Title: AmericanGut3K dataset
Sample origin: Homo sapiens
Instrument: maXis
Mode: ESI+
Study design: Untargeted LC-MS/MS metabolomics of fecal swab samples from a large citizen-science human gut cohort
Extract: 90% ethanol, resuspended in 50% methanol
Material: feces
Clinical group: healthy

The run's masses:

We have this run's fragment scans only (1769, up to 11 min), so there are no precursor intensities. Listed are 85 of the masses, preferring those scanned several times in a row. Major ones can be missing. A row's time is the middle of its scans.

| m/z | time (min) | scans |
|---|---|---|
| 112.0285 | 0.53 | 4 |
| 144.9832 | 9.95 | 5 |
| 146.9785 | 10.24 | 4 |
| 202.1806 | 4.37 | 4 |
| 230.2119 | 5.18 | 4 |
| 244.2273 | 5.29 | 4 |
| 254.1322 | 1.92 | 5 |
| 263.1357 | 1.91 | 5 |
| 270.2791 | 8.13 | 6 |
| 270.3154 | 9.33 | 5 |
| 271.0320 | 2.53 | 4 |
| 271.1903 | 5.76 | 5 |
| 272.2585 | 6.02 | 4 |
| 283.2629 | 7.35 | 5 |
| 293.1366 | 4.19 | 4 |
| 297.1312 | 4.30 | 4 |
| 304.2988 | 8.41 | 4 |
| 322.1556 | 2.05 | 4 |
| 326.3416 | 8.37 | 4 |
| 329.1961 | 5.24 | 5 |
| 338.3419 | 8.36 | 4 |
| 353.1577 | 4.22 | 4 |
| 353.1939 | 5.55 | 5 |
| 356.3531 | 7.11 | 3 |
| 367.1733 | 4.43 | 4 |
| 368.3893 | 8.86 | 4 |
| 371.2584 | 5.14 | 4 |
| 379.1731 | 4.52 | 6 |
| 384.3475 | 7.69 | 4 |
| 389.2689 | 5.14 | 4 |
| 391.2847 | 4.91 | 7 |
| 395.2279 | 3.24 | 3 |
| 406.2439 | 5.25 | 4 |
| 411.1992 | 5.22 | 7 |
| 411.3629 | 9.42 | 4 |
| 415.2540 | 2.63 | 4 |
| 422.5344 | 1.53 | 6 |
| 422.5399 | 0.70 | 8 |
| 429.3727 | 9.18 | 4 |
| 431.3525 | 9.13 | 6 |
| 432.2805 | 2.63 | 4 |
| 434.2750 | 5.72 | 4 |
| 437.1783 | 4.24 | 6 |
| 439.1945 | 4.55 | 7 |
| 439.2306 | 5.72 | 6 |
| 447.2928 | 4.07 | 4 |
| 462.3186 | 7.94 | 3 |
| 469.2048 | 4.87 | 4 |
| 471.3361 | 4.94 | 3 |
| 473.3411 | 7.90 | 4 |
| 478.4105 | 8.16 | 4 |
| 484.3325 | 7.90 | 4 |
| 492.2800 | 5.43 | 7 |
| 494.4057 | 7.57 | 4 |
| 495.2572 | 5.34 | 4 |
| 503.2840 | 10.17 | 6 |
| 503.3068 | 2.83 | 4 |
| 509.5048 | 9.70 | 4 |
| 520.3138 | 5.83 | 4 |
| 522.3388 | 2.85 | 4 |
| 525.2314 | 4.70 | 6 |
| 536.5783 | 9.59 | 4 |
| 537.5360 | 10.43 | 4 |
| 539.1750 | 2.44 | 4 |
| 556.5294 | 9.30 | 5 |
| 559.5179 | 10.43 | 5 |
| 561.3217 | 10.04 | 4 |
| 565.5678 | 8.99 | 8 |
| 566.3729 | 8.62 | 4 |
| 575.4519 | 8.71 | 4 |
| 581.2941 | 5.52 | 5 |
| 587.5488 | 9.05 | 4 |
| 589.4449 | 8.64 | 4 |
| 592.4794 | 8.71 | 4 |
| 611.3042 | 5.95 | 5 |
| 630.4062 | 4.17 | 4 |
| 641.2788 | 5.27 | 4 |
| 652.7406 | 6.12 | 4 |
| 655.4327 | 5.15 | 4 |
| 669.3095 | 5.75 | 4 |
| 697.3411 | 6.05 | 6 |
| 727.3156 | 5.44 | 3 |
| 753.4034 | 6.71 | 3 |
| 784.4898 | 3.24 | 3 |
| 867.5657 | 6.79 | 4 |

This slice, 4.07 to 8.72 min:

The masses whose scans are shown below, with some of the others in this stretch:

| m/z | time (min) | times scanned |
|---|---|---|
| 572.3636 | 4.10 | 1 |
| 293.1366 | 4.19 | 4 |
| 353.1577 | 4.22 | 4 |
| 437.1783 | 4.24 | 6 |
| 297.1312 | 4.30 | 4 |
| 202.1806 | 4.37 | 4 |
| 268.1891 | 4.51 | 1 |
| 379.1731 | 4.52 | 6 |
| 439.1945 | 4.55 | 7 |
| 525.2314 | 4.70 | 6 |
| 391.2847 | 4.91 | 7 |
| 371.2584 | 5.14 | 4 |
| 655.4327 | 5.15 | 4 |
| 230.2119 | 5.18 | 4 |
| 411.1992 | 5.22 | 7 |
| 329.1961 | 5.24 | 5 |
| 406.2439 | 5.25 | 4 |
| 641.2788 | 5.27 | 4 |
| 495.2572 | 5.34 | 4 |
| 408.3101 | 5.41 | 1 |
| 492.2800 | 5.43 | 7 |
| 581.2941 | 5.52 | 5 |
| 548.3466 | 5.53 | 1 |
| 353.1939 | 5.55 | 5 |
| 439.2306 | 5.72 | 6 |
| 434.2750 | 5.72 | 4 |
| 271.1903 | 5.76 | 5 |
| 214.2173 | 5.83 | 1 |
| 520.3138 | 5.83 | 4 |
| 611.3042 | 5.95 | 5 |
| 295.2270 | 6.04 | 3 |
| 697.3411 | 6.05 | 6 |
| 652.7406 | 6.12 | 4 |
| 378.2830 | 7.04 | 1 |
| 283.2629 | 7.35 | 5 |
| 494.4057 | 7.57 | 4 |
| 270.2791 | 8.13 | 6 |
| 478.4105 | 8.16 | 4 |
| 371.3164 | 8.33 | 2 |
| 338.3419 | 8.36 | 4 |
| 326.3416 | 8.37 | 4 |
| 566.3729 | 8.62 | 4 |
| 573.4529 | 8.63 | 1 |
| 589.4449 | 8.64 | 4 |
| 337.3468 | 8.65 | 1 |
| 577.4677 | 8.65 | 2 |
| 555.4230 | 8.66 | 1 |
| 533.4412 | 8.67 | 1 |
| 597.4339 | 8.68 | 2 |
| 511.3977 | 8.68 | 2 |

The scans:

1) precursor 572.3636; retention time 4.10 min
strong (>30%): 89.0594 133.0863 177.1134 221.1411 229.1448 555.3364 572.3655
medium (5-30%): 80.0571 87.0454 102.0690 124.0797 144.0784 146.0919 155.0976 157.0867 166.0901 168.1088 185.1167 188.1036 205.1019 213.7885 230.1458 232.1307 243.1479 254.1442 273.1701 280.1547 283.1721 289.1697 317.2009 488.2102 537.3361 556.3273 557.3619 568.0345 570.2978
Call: Composition C26H54NO12+; not identified further.
Assigned peaks: 89.0594 C4H9O2+; 185.1167 C10H17O3+; 205.1019 C16H13+; 221.1411 C13H19NO2+•; 229.1448 C15H19NO+•; 273.1701 C14H25O5+; 280.1547 C15H22NO4+; 555.3364 C26H51O12+ loss of NH3; 572.3655 precursor

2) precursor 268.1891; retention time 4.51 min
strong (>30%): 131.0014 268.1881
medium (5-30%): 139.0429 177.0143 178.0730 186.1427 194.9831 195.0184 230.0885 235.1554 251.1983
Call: Ion formula probably C13H27NNaO3+. Another ion of the same compound would help confirm this.

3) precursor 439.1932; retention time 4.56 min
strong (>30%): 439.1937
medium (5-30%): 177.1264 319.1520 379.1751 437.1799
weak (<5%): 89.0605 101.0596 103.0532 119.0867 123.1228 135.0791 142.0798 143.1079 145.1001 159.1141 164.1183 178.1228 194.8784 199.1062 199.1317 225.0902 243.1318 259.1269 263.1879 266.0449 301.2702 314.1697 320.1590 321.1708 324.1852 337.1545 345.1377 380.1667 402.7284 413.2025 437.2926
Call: Composition C20H32NaO9+; not identified further.
Assigned peaks: 89.0605 C4H9O2+; 101.0596 C5H9O2+; 103.0532 C8H7+; 135.0791 C9H11O+; 145.1001 C11H13+; 164.1183 C11H16O+•; 177.1264 C12H17O+; 199.1317 C11H19O3+; 225.0902 C15H13O2+; 321.1708 C18H25O5+; 379.1751 C20H27O7+; 439.1937 precursor

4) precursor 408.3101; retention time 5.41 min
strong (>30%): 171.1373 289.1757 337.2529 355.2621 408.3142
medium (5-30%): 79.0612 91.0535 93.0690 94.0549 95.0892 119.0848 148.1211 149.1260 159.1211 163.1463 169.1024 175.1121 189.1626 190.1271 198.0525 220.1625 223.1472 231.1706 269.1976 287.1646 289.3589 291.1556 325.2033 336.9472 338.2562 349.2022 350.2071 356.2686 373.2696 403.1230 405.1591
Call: Composition C24H42NO4+; not identified further.
Assigned peaks: 91.0535 C7H7+; 93.0690 C7H9+; 119.0848 C9H11+; 171.1373 C10H19O2+; 175.1121 C12H15O+; 189.1626 C14H21+; 223.1472 C17H19+; 337.2529 C24H33O+; 355.2621 C24H35O2+ loss of 2 H2O + NH3; 356.2686 C24H36O2+•; 408.3142 precursor
Structure candidates for C24H38O4 [M+NH4]+, most likely first: 7alpha-hydroxy-3-oxo-5beta-cholan-24-oate, CC(CCC(=O)O)C1CCC2C3C(O)CC4CC(=O)CCC4(C)C3CCC12C 9%; 3a,7k-chenodeoxy-cholic-acid, CC(CCC(=O)O)C1CCC2C3C(=O)CC4CC(O)CCC4(C)C3CCC12C 7%; 12alpha-hydroxy-3-oxo-5beta-cholan-24-oate, CC(CCC(=O)O)C1CCC2C3CCC4CC(=O)CCC4(C)C3CC(O)C12C 4%; not listed 80%

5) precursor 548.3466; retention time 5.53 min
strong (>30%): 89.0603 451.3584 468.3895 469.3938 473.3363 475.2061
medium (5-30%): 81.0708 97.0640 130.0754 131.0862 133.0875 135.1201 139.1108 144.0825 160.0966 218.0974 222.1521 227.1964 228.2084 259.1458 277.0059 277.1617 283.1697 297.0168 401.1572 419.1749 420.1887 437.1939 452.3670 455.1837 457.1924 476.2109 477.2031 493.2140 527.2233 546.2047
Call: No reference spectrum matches. No formula scored well. Losses from the precursor: SO3 to 468.3895. Fragments with one fitting formula: 131.0862 C10H11+, 89.0603 C4H9O2+. Often a marker: 89.0603 (polyethylene glycol unit); isomers are possible.

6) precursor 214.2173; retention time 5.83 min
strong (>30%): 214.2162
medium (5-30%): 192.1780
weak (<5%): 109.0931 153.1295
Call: Ion formula probably C13H28NO+. This scan alone may not settle the call.

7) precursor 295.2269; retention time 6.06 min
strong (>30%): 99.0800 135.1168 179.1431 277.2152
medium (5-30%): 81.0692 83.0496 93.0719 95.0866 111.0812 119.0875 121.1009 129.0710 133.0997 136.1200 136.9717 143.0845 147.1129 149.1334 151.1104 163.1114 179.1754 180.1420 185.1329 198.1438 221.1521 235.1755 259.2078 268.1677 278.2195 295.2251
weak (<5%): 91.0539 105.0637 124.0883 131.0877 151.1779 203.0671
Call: Likely formula C18H30O3 ([M+H]+, ion C18H31O3+).
Assigned peaks: 81.0692 C6H9+; 83.0496 C5H7O+; 91.0539 C7H7+; 99.0800 C6H11O+ loss of C12H20O2; 111.0812 C7H11O+ loss of C11H20O2; 121.1009 C9H13+ loss of C9H18O3; 135.1168 C10H15+ loss of C8H16O3; 143.0845 C11H11+; 151.1104 C10H15O+ loss of C8H16O2; 163.1114 C11H15O+ loss of C7H16O2; 179.1431 C12H19O+ loss of C6H12O2; 221.1521 C14H21O2+ loss of C4H10O; 277.2152 C18H29O2+ loss of H2O; 295.2251 precursor

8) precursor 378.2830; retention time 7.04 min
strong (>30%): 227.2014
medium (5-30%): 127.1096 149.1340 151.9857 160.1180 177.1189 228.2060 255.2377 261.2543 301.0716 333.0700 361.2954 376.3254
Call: Likely formula C19H36O6 ([M+NH4]+, ion C19H40NO6+). This scan alone may not settle the call.
Assigned peaks: 227.2014 C14H27O2+ loss of C5H13NO4
Structure candidates for C19H36O6 [M+NH4]+, most likely first: 3-[2-(2-dodecanoyloxyethoxy)ethoxy]propanoic acid, CCCCCCCCCCCC(=O)OCCOCCOCCC(=O)O 27%; 2-[2-(2-methoxy-2-oxoethoxy)ethoxy]ethyl dodecanoate, CCCCCCCCCCCC(=O)OCCOCCOCC(=O)OC 11%; not listed 62%

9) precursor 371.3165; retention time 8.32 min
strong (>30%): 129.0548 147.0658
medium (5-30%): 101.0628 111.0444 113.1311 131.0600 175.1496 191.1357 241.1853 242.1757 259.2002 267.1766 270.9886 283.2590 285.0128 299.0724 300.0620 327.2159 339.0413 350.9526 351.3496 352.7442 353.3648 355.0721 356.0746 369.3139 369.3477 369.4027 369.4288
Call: Composition C22H43O4+; not identified further.
Assigned peaks: 111.0444 C6H7O2+; 129.0548 C6H9O3+; 147.0658 C6H11O4+

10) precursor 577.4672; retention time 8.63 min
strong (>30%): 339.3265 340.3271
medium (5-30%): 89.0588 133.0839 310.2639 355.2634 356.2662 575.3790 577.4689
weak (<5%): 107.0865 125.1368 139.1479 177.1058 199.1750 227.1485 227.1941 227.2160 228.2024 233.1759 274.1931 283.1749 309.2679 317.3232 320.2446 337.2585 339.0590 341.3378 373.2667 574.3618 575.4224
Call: Ion formula probably C32H65O8+. This scan alone may not settle the call.
Assigned peaks: 339.3265 C22H43O2+; 577.4689 precursor
Structure candidates for C32H64O8 [M+H]+, most likely first: CCCCCCCCCCCCCCCCCC(=O)OCCCCOCCOCCOCCOCCOCCO 15%; not listed 85%

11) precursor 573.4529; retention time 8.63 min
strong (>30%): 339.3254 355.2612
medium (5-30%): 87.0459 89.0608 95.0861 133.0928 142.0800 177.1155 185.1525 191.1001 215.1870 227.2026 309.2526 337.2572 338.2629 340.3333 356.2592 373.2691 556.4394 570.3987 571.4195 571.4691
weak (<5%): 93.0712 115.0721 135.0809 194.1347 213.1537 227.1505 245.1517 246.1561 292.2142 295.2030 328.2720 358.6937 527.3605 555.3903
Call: Composition C36H61O5+; not identified further. This scan alone may not settle the call.
Assigned peaks: 95.0861 C7H11+; 135.0809 C9H11O+; 185.1525 C11H21O2+; 245.1517 C16H21O2+; 339.3254 C22H43O2+; 355.2612 C24H35O2+

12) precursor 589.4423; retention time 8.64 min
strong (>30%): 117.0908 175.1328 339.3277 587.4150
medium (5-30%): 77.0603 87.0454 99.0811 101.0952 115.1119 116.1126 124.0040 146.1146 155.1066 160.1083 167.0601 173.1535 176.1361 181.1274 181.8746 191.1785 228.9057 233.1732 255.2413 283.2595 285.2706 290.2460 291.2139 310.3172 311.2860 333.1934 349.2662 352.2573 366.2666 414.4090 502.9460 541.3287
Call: Ion formula probably C36H61O6+. This scan alone may not settle the call.
Assigned peaks: 77.0603 C3H9O2+; 99.0811 C6H11O+; 101.0952 C6H13O+; 115.1119 C7H15O+; 117.0908 C6H13O2+; 155.1066 C9H15O2+; 173.1535 C10H21O2+; 175.1328 C9H19O3+; 191.1785 C14H23+; 233.1732 C12H25O4+

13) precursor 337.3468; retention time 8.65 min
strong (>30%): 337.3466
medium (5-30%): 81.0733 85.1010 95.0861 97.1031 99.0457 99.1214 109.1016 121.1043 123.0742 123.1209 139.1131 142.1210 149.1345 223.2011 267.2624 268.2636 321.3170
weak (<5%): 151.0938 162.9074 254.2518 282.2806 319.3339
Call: Ion formula probably C23H45O+.

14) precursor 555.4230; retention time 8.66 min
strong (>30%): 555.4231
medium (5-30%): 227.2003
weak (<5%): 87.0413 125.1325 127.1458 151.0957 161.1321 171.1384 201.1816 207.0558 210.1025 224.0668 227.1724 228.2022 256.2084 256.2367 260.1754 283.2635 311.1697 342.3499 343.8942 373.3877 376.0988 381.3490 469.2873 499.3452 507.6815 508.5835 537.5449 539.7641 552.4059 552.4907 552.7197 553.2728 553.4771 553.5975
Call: [M+Na]+ of C30H60O7; a weak lead is CCCCCCCCCCCC(=O)OCCOCCOCCOCCOCCOCCCCCCCC or something close to it. This scan alone may not settle the call.
Assigned peaks: 125.1325 C9H17+; 151.0957 C6H15O4+; 161.1321 C12H17+; 171.1384 C10H19O2+; 227.2003 C14H27O2+; 283.2635 C18H35O2+; 381.3490 C28H45+; 555.4231 precursor

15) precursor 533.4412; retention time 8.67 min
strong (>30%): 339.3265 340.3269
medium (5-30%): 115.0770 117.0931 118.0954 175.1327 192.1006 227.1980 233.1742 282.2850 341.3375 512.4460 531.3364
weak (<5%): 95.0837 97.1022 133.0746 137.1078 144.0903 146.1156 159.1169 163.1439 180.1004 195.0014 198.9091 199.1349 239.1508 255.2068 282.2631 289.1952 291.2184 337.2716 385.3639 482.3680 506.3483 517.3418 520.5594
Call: Comes out with scan 14, and together they fit one molecule, C30H60O7, as [M+Na]+ there and [M+H]+ here. The ion is then C30H61O7+.
Assigned peaks: 175.1327 C9H19O3+; 233.1742 C12H25O4+; 339.3265 C22H43O2+ loss of C8H18O5
Structure candidates for C30H60O7 [M+H]+, most likely first: CCCCCCCCCCCCCCCCCCCC(=O)OCCOCCOCCOCCOCCO (in silico) 16%; not listed 84%

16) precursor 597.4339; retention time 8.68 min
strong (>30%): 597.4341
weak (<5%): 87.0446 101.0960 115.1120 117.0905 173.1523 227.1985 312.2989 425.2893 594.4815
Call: Ion formula probably C32H62NaO8+. Another ion of the same compound would help confirm this.
Assigned peaks: 87.0446 C4H7O2+; 101.0960 C6H13O+; 115.1120 C7H15O+; 117.0905 C6H13O2+; 173.1523 C10H21O2+; 597.4341 precursor

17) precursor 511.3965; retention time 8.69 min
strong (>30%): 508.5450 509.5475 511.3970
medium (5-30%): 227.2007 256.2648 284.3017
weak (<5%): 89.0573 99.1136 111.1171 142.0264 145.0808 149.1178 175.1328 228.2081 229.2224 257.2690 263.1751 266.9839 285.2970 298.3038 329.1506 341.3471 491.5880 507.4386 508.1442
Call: Ion formula probably C28H56NaO6+. This scan alone may not settle the call. Some main peaks are unassigned, so the spectrum may be mixed.

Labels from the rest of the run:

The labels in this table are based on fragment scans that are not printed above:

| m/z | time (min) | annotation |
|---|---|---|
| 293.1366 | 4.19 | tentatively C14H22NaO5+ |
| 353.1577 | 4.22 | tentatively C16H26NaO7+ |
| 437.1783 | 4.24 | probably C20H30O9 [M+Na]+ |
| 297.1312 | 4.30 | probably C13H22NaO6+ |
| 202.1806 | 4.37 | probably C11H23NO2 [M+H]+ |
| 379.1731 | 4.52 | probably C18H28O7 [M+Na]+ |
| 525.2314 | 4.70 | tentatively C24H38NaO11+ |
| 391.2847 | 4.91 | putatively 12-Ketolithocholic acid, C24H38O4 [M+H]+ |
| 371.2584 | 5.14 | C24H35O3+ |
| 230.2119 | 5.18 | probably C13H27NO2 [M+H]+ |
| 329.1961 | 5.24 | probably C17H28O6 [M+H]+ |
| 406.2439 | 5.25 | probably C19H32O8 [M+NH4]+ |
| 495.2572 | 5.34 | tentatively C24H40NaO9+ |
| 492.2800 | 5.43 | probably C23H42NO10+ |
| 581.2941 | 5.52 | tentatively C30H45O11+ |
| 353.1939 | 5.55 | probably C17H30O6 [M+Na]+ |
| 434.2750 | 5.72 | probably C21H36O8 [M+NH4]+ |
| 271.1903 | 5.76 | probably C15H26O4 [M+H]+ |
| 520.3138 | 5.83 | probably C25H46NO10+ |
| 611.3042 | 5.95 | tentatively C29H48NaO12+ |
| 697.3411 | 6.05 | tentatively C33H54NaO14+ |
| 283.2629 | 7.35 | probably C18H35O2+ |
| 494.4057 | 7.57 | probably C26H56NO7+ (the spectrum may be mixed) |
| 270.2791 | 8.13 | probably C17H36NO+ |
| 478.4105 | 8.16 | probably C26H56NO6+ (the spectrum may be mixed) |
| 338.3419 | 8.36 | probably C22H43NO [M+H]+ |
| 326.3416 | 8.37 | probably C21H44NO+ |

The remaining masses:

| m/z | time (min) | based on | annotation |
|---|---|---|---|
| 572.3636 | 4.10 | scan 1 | C26H54NO12+ |
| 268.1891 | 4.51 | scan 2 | tentatively C13H27NNaO3+ |
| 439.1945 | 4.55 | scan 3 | C20H32NaO9+ |
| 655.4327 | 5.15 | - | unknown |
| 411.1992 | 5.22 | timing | probably [M+Na]+ of the molecule that gives 406.2439 (C19H32O8) |
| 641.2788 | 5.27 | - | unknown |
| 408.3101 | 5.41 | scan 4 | C24H42NO4+ |
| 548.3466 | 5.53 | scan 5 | unknown |
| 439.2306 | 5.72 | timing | probably [M+Na]+ of the molecule that gives 434.2750 (C21H36O8) |
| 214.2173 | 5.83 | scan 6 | tentatively C13H28NO+ |
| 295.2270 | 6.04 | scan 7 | probably C18H30O3 [M+H]+ |
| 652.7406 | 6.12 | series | likely an ethoxylated polymer, in a series with steps of C2H4O |
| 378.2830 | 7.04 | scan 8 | probably C19H36O6 [M+NH4]+ |
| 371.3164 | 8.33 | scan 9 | C22H43O4+ |
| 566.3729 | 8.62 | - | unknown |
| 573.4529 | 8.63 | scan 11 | probably C36H61O5+ |
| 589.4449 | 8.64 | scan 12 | tentatively C36H61O6+ |
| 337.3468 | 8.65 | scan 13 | tentatively C23H45O+ |
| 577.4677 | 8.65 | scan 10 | tentatively C32H65O8+ |
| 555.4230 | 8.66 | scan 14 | tentatively CCCCCCCCCCCC(=O)OCCOCCOCCOCCOCCOCCCCCCCC or an isomer, C30H60O7 [M+Na]+, usually a lab contaminant |
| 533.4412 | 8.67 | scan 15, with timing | probably [M+H]+ of the molecule that gives 555.4230 (tentatively CCCCCCCCCCCC(=O)OCCOCCOCCOCCOCCOCCCCCCCC or an isomer), usually a lab contaminant |
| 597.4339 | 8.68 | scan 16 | tentatively C32H62NaO8+ |
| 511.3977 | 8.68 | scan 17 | tentatively C28H56NaO6+ (the spectrum may be mixed) |

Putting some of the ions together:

- At 5.25 min, 2 masses probably come from one molecule, C19H32O8: 406.2439 [M+NH4]+ and 411.1992 [M+Na]+.
- At 5.72 min, 2 masses probably come from one molecule, C21H36O8: 434.2750 [M+NH4]+ and 439.2306 [M+Na]+.
- At 8.66 min, 2 masses probably come from one molecule, tentatively CCCCCCCCCCCC(=O)OCCOCCOCCOCCOCCOCCCCCCCC or an isomer (C30H60O7), usually a lab contaminant: 555.4230 [M+Na]+ and 533.4412 [M+H]+.